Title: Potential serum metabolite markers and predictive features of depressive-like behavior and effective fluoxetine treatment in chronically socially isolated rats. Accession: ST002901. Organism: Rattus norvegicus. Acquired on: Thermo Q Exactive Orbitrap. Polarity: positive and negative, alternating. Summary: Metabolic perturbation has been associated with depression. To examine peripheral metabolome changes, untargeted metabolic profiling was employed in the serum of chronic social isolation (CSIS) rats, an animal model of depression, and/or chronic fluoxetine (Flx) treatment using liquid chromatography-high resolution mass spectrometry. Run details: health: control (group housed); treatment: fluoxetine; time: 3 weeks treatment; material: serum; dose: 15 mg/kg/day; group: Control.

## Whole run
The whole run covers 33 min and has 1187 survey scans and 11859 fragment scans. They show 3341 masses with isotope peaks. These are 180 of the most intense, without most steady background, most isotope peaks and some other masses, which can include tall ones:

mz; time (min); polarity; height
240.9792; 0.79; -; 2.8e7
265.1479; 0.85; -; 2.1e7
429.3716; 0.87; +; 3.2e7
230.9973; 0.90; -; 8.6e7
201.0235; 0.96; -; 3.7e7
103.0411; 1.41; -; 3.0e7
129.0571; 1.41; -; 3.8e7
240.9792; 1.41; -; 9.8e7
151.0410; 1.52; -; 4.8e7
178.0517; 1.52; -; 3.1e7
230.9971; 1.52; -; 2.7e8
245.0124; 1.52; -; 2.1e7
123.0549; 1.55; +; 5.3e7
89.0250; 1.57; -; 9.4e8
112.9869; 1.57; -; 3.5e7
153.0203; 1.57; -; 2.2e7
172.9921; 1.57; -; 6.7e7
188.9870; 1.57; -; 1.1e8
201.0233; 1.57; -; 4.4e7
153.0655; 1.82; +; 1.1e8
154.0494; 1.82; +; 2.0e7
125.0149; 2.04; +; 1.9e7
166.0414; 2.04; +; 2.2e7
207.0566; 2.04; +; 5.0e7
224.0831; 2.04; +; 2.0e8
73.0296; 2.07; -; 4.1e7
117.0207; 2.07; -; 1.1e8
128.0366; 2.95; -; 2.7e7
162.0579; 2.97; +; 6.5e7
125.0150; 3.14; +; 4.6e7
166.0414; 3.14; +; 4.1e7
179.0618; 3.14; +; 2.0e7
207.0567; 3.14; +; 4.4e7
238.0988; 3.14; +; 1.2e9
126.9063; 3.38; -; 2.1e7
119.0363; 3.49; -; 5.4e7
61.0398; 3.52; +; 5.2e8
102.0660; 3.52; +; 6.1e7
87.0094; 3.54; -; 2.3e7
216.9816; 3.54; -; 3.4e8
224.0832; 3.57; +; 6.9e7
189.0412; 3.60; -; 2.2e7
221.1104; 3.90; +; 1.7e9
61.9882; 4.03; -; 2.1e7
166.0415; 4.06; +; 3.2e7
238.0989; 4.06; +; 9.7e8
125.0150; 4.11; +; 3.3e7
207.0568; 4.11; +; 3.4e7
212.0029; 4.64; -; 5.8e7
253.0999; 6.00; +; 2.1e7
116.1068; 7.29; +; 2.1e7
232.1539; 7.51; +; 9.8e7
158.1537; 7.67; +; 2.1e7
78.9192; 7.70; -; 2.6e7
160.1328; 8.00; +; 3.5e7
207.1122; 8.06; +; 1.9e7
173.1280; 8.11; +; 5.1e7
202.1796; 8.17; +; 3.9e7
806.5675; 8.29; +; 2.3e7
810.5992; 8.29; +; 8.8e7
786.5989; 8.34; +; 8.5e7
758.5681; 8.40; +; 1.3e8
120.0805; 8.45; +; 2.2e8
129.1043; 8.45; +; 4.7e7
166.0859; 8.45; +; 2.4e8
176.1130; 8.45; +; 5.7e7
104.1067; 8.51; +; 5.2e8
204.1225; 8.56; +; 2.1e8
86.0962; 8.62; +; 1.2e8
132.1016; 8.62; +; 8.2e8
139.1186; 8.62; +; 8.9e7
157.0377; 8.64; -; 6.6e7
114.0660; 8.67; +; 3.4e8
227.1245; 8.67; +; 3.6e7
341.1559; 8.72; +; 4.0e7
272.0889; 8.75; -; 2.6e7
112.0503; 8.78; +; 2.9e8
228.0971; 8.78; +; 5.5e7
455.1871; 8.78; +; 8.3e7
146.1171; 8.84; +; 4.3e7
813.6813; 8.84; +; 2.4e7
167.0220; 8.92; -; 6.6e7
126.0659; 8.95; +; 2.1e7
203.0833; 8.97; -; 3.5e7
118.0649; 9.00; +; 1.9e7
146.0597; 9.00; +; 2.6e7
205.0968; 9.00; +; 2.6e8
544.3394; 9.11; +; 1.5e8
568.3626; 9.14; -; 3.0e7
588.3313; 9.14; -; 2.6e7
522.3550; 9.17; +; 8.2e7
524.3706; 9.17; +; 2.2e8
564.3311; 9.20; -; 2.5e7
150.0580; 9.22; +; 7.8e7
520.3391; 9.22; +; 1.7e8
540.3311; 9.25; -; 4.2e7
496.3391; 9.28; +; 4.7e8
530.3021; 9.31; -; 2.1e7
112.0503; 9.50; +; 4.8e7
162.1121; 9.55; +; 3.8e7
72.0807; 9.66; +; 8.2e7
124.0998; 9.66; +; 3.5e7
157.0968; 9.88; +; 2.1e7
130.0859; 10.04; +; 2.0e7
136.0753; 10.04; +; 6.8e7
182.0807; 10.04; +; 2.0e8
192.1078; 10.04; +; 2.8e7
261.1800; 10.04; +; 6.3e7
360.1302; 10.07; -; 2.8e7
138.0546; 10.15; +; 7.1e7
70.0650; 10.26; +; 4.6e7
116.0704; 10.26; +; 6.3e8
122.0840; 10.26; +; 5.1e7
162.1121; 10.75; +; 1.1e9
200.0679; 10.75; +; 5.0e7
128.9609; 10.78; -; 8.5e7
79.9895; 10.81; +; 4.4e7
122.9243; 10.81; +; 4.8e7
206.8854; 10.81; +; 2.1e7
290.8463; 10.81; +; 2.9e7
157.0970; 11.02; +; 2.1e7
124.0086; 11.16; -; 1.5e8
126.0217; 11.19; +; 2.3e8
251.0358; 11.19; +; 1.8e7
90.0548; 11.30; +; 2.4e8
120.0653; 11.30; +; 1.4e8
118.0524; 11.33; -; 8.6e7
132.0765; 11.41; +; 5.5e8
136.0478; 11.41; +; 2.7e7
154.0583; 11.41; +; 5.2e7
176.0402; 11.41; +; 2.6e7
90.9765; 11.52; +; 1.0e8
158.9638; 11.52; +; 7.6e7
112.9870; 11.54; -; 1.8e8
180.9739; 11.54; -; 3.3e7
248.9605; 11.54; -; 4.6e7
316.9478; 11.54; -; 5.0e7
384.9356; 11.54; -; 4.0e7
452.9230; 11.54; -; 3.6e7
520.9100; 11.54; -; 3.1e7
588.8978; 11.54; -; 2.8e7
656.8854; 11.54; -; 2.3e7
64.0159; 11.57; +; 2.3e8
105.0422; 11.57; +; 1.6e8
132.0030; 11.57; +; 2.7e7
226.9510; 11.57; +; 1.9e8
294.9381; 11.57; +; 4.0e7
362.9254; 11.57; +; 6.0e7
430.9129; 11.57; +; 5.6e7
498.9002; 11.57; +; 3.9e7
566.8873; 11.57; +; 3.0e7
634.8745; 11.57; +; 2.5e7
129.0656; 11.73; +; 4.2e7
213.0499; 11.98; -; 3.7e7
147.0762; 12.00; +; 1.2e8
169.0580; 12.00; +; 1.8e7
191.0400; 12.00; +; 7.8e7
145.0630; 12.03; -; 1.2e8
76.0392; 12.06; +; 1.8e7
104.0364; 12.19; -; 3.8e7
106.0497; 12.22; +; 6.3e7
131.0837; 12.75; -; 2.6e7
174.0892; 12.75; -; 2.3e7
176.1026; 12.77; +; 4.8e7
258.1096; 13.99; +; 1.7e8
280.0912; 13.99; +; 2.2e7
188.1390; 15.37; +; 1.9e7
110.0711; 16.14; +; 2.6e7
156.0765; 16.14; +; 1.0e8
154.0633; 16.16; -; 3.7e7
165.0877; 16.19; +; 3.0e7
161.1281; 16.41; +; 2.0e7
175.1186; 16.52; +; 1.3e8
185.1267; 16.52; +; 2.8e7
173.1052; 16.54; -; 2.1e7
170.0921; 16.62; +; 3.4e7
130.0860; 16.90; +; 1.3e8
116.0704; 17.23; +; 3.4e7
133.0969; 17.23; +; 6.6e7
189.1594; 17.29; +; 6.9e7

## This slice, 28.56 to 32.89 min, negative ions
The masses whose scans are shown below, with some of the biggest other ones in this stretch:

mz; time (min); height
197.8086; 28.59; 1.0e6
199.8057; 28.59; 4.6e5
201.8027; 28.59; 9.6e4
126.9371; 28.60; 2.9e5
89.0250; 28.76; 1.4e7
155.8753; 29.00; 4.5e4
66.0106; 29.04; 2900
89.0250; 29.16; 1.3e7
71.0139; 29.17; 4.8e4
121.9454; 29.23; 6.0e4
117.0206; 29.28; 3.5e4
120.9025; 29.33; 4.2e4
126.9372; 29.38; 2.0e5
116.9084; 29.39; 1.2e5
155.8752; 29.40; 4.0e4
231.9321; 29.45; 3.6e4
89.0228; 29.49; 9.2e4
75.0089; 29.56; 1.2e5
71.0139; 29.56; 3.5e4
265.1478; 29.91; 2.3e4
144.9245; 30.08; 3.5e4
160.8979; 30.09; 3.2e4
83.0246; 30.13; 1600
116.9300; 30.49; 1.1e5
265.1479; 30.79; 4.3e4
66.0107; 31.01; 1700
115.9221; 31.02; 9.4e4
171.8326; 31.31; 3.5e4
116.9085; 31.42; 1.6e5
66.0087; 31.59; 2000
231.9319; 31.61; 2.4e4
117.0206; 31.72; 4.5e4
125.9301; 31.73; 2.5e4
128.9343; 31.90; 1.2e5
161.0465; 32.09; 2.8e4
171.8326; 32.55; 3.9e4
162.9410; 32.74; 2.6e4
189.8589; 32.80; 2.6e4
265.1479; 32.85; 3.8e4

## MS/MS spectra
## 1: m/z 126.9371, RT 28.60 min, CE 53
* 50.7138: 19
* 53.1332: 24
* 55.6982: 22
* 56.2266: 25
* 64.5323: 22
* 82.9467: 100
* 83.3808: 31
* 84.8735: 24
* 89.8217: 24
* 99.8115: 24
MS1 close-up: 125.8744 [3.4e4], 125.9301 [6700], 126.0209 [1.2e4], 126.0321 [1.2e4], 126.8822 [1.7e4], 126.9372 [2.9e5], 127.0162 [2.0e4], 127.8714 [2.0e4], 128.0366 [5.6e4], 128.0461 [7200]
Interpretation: Reads as inorganic or metal-containing ion. This scan alone may not settle the call.

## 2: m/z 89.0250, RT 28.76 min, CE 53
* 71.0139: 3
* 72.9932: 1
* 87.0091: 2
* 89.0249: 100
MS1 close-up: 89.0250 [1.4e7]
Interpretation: Likely formula C3H6O3 ([M-H]-, ion C3H5O3-).
Chance of each structure for C3H6O3 [M-H]-: Lactic acid, CC(O)C(=O)O, p=0.17; 1,1-dihydroxypropan-2-one, CC(=O)C(O)O, p=0.08; Dihydroxyacetone, O=C(CO)CO, p=0.06; prop-2-ene-1,1,2-triol, C=C(O)C(O)O, p=0.05; 3,3-dihydroxypropanal, O=CCC(O)O, p=0.04; not listed, p=0.60
Annotated peaks: 71.0139: C3H3O2- loss of H2O; 72.9932: C2HO3- loss of CH4; 89.0249: C3H5O3- (precursor)

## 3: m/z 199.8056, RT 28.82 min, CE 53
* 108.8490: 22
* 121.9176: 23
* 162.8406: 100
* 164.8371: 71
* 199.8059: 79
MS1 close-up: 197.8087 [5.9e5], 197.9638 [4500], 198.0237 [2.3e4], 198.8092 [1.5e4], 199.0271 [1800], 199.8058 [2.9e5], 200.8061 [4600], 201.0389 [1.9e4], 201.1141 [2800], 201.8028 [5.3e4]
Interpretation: Reads as inorganic or metal-containing ion.

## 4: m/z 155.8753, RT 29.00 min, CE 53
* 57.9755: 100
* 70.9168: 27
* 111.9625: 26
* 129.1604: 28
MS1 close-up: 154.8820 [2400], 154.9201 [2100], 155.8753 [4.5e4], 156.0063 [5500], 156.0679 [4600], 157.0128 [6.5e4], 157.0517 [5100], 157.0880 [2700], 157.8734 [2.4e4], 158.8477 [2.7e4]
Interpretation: Reads as inorganic or metal-containing ion.

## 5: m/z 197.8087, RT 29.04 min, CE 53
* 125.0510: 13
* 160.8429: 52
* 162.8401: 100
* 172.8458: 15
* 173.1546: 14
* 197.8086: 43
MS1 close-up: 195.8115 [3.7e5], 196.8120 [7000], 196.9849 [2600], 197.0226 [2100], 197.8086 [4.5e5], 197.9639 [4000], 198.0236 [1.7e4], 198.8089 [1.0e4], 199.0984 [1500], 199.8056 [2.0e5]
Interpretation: Reads as inorganic or metal-containing ion.

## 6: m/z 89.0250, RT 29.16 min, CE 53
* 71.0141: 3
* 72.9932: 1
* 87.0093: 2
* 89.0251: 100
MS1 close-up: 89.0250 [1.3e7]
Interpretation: Likely formula C3H6O3 ([M-H]-, ion C3H5O3-).
Chance of each structure for C3H6O3 [M-H]-: Lactic acid, CC(O)C(=O)O, p=0.17; 1,1-dihydroxypropan-2-one, CC(=O)C(O)O, p=0.08; Dihydroxyacetone, O=C(CO)CO, p=0.06; prop-2-ene-1,1,2-triol, C=C(O)C(O)O, p=0.05; 3,3-dihydroxypropanal, O=CCC(O)O, p=0.04; not listed, p=0.60
Annotated peaks: 71.0141: C3H3O2- loss of H2O; 72.9932: C2HO3- loss of CH4; 89.0251: C3H5O3- (precursor)

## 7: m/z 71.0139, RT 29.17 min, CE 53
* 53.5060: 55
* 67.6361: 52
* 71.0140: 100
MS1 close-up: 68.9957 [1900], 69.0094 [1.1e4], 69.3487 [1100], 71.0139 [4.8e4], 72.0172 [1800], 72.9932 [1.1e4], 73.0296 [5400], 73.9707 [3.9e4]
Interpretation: Ion formula probably C3H3O2-. This ion alone may not settle the call. Some main peaks are unassigned, so the spectrum may be mixed.

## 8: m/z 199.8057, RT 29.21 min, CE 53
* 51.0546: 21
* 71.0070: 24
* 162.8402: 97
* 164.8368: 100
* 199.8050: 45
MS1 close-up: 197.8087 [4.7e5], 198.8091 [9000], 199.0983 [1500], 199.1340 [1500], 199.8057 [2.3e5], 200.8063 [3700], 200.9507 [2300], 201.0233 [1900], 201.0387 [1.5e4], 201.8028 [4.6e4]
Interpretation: Reads as inorganic or metal-containing ion. This scan alone may not settle the call.

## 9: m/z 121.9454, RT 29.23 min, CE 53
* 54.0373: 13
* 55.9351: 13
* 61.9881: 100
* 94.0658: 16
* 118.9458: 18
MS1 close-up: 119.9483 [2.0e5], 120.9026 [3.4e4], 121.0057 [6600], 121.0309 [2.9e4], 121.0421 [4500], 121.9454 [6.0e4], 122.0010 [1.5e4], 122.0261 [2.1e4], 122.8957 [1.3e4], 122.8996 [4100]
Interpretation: Reads as inorganic or metal-containing ion.

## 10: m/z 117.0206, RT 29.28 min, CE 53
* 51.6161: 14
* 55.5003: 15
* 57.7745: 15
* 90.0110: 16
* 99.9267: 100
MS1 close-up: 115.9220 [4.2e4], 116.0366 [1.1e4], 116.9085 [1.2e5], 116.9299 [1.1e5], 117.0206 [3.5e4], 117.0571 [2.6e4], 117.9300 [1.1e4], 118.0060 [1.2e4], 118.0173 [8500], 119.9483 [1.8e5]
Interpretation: Reads as inorganic or metal-containing ion. The spectrum may be mixed.

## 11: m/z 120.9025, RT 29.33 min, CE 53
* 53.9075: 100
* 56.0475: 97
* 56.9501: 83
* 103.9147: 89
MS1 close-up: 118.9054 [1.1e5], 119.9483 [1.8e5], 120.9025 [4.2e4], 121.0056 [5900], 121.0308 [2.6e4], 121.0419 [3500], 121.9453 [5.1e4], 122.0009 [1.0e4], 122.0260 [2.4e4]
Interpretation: Reads as inorganic or metal-containing ion.

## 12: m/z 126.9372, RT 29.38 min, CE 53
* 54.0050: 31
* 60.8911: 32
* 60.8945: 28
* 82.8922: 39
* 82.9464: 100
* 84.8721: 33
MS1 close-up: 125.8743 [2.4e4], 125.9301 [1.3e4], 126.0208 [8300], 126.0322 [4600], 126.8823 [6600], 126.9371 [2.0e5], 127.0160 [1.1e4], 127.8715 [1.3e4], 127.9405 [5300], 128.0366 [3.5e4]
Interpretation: Reads as inorganic or metal-containing ion.

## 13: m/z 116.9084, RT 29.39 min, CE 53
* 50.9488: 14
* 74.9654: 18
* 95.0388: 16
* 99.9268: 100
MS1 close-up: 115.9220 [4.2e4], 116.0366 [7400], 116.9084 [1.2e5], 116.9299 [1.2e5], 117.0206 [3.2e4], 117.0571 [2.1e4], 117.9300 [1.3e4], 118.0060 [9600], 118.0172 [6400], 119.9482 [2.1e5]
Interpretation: Reads as inorganic or metal-containing ion. The spectrum may be mixed.

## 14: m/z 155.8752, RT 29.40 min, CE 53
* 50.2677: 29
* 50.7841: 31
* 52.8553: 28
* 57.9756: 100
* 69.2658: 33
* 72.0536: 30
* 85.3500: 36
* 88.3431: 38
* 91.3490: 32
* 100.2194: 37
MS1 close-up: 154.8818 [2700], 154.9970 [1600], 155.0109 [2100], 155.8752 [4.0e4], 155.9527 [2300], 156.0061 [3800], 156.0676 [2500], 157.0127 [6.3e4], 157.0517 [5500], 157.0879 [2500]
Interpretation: Reads as inorganic or metal-containing ion. This scan alone may not settle the call.

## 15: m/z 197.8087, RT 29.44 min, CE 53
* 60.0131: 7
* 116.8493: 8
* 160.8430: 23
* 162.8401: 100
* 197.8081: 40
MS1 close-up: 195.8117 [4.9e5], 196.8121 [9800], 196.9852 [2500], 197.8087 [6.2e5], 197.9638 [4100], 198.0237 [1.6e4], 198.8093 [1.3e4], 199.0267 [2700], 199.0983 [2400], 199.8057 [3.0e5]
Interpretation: Reads as inorganic or metal-containing ion.

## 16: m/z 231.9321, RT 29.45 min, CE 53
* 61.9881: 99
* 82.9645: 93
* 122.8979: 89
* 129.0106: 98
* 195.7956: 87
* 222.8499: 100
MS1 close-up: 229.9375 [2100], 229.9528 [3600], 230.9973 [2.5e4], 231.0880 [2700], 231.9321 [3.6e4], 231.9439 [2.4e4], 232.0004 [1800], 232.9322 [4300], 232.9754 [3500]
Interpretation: Reads as inorganic or metal-containing ion.

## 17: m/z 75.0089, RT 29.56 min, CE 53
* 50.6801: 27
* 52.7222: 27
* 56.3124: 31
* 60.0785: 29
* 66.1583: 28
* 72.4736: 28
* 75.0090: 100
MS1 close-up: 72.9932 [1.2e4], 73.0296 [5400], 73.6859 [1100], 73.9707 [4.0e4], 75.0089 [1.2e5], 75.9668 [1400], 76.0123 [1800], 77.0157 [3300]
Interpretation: Composition C2H3O3-; not identified further. This scan alone may not settle the call. Some main peaks are unassigned, so the spectrum may be mixed.

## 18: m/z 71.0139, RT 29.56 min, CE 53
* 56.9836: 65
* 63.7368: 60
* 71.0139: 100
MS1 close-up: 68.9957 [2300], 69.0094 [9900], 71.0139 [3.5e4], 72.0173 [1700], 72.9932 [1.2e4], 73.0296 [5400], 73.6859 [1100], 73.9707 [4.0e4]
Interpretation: Ion formula probably C3H3O2-. This ion alone may not settle the call.

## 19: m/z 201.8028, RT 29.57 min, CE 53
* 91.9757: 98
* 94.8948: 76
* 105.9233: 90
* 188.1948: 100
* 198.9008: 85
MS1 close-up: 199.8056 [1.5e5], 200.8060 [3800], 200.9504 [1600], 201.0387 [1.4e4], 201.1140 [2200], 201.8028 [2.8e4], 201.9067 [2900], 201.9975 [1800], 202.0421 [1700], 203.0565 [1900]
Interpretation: Reads as inorganic or metal-containing ion.

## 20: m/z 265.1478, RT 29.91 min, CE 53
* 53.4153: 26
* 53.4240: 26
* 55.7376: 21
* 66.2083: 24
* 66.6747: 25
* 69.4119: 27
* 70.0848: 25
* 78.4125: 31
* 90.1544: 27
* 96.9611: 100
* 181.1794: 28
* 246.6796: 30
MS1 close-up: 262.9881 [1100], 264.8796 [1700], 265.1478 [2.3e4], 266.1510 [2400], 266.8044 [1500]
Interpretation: Ion formula probably C12H25O4S-. Some main peaks are unassigned, so the spectrum may be mixed.

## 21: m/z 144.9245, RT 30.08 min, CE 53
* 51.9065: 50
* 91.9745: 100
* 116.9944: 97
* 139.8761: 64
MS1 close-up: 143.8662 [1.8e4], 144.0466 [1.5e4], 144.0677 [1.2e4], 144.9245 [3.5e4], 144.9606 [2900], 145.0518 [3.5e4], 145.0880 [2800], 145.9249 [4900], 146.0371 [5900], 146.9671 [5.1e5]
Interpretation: Reads as inorganic or metal-containing ion. The spectrum may be mixed.

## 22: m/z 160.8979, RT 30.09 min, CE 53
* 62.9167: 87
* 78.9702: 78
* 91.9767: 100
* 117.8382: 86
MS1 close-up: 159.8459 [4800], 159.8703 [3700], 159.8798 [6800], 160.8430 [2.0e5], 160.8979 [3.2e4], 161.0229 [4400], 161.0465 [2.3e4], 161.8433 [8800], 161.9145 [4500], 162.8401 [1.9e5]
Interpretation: Reads as inorganic or metal-containing ion. The spectrum may be mixed.

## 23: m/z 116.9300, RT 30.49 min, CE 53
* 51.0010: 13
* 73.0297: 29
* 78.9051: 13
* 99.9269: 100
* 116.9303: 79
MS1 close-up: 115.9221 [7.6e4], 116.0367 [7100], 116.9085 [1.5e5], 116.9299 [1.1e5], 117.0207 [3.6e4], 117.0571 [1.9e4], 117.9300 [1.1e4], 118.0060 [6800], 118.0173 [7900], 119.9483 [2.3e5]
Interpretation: Reads as inorganic or metal-containing ion. The spectrum may be mixed.

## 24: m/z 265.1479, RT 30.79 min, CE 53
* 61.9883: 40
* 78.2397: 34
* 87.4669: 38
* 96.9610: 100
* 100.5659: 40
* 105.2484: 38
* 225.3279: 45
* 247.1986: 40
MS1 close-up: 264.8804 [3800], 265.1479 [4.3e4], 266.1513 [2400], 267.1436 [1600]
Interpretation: Ion formula probably C12H25O4S-. Some main peaks are unassigned, so the spectrum may be mixed.

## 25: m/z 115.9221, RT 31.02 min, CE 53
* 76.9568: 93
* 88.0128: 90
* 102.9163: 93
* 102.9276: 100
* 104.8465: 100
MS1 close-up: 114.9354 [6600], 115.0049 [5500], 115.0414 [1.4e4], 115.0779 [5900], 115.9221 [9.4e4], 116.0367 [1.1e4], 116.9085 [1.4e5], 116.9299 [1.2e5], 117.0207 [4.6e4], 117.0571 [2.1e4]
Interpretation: Reads as inorganic or metal-containing ion.

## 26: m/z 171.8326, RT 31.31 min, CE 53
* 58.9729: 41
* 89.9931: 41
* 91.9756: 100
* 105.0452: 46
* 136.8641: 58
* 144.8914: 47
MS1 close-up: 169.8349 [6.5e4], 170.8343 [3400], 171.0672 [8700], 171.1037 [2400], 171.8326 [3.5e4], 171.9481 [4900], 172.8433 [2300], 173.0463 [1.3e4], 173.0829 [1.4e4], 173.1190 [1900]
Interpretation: Reads as inorganic or metal-containing ion.

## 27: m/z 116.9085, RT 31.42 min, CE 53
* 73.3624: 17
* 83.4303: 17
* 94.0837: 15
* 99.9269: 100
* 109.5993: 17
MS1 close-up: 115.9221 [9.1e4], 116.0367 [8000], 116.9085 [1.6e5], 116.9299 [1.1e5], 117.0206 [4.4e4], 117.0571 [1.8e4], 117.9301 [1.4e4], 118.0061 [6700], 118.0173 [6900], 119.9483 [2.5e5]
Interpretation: Reads as inorganic or metal-containing ion. This scan alone may not settle the call. The spectrum may be mixed.

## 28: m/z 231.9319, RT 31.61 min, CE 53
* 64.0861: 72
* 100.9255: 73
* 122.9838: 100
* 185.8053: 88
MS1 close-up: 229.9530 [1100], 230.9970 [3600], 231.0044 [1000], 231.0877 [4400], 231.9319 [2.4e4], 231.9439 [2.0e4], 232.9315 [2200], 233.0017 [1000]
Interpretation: Reads as inorganic or metal-containing ion.

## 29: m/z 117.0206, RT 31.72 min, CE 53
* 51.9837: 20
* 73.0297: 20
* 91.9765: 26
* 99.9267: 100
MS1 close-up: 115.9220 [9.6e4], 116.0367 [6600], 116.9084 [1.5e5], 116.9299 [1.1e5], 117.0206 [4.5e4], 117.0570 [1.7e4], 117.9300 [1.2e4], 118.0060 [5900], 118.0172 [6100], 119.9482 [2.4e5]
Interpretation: Reads as inorganic or metal-containing ion. The spectrum may be mixed.

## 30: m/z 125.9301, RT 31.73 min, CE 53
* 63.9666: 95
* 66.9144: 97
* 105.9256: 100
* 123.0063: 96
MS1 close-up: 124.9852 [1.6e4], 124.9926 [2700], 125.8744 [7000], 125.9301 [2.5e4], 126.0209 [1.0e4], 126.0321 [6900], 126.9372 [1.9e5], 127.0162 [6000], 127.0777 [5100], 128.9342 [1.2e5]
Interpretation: Reads as inorganic or metal-containing ion. The spectrum may be mixed.

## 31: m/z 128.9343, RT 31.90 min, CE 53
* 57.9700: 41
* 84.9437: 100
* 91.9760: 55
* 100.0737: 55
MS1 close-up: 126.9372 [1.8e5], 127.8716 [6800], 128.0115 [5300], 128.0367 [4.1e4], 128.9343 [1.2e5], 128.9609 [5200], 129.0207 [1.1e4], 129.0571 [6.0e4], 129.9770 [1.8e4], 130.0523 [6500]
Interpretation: Reads as inorganic or metal-containing ion.

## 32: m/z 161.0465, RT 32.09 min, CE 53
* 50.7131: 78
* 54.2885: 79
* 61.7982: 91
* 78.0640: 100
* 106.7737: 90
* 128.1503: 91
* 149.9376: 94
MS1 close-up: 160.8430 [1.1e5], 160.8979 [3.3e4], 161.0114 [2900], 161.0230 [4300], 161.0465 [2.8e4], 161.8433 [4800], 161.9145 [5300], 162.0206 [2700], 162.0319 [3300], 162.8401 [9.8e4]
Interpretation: Ion formula probably C7H5N4O-. This scan alone may not settle the call. Some main peaks are unassigned, so the spectrum may be mixed. The spectrum may be mixed.

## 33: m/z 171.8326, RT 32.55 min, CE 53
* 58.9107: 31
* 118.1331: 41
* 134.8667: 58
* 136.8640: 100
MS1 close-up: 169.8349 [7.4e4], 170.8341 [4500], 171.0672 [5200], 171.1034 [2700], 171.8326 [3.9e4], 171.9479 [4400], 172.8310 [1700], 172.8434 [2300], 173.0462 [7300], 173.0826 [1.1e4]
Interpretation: Reads as inorganic or metal-containing ion.

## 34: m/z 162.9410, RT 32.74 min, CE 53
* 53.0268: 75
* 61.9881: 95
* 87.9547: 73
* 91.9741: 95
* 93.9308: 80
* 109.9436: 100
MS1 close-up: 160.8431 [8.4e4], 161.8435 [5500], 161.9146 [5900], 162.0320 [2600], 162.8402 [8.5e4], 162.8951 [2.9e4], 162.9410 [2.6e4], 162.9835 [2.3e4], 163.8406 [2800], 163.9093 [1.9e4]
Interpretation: Reads as inorganic or metal-containing ion. The spectrum may be mixed.

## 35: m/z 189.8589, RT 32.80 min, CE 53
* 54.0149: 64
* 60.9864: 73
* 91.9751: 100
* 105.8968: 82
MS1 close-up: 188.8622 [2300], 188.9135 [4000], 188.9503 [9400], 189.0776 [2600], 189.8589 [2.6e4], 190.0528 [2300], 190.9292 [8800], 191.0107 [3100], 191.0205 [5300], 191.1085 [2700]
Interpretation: Reads as inorganic or metal-containing ion.

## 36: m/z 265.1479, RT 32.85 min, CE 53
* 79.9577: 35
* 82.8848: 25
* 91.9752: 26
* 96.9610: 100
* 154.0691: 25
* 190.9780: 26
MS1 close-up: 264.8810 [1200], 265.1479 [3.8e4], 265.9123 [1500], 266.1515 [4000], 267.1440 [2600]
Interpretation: Likely formula C12H26O4S ([M-H]-, ion C12H25O4S-). This scan alone may not settle the call.
Chance of each structure for C12H26O4S [M-H]-: Dodecyl sulfate, CCCCCCCCCCCCOS(=O)(=O)O, p=0.28; not listed, p=0.72
Annotated peaks: 96.9610: HO4S-

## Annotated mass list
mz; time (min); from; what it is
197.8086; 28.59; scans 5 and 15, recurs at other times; probably an inorganic or metal-containing ion (perhaps background, or a peak's tail)
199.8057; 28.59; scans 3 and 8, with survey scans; probably an isotope peak of 197.8086
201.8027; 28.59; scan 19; probably an inorganic or metal-containing ion
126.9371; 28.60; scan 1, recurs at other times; probably an inorganic or metal-containing ion (perhaps background, or a peak's tail)
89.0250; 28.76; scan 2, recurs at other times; probably C3H6O3 [M-H]- (perhaps background, or a peak's tail)
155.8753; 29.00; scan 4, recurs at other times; probably an inorganic or metal-containing ion (perhaps background, or a peak's tail)
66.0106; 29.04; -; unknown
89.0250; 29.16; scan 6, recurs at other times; probably C3H6O3 [M-H]- (perhaps background, or a peak's tail)
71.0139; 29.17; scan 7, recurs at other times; tentatively C3H3O2- (the spectrum may be mixed) (perhaps background, or a peak's tail)
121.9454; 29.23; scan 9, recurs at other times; probably an inorganic or metal-containing ion (perhaps background, or a peak's tail)
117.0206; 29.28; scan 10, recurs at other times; probably an inorganic or metal-containing ion (perhaps background, or a peak's tail)
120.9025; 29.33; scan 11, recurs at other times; probably an inorganic or metal-containing ion (perhaps background, or a peak's tail)
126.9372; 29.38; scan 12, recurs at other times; probably an inorganic or metal-containing ion (perhaps background, or a peak's tail)
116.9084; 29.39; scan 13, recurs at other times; probably an inorganic or metal-containing ion (perhaps background, or a peak's tail)
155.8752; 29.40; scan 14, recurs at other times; probably an inorganic or metal-containing ion (perhaps background, or a peak's tail)
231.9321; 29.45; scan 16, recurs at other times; probably an inorganic or metal-containing ion (perhaps background, or a peak's tail)
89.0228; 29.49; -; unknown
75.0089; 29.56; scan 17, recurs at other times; probably C2H3O3- (the spectrum may be mixed) (perhaps background, or a peak's tail)
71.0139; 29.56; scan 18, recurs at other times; tentatively C3H3O2- (perhaps background, or a peak's tail)
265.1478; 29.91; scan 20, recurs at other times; tentatively C12H25O4S- (the spectrum may be mixed) (perhaps background, or a peak's tail)
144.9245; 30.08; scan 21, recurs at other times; probably an inorganic or metal-containing ion (perhaps background, or a peak's tail)
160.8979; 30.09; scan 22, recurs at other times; probably an inorganic or metal-containing ion (perhaps background, or a peak's tail)
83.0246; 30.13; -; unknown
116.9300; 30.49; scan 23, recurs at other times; probably an inorganic or metal-containing ion (perhaps background, or a peak's tail)
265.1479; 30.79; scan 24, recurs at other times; tentatively C12H25O4S- (the spectrum may be mixed) (perhaps background, or a peak's tail)
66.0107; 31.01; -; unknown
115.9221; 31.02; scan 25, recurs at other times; probably an inorganic or metal-containing ion (perhaps background, or a peak's tail)
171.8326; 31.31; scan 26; probably an inorganic or metal-containing ion
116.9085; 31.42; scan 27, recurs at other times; probably an inorganic or metal-containing ion (perhaps background, or a peak's tail)
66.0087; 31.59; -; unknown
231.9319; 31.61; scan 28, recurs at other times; probably an inorganic or metal-containing ion (perhaps background, or a peak's tail)
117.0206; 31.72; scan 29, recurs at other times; probably an inorganic or metal-containing ion (perhaps background, or a peak's tail)
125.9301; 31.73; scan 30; probably an inorganic or metal-containing ion
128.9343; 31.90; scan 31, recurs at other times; probably an inorganic or metal-containing ion (perhaps background, or a peak's tail)
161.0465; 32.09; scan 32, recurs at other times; tentatively C7H5N4O- (the spectrum may be mixed) (perhaps background, or a peak's tail)
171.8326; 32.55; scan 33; probably an inorganic or metal-containing ion
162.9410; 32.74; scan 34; probably an inorganic or metal-containing ion
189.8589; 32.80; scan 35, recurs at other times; probably an inorganic or metal-containing ion (perhaps background, or a peak's tail)
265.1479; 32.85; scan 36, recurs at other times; probably C12H26O4S [M-H]- (perhaps background, or a peak's tail)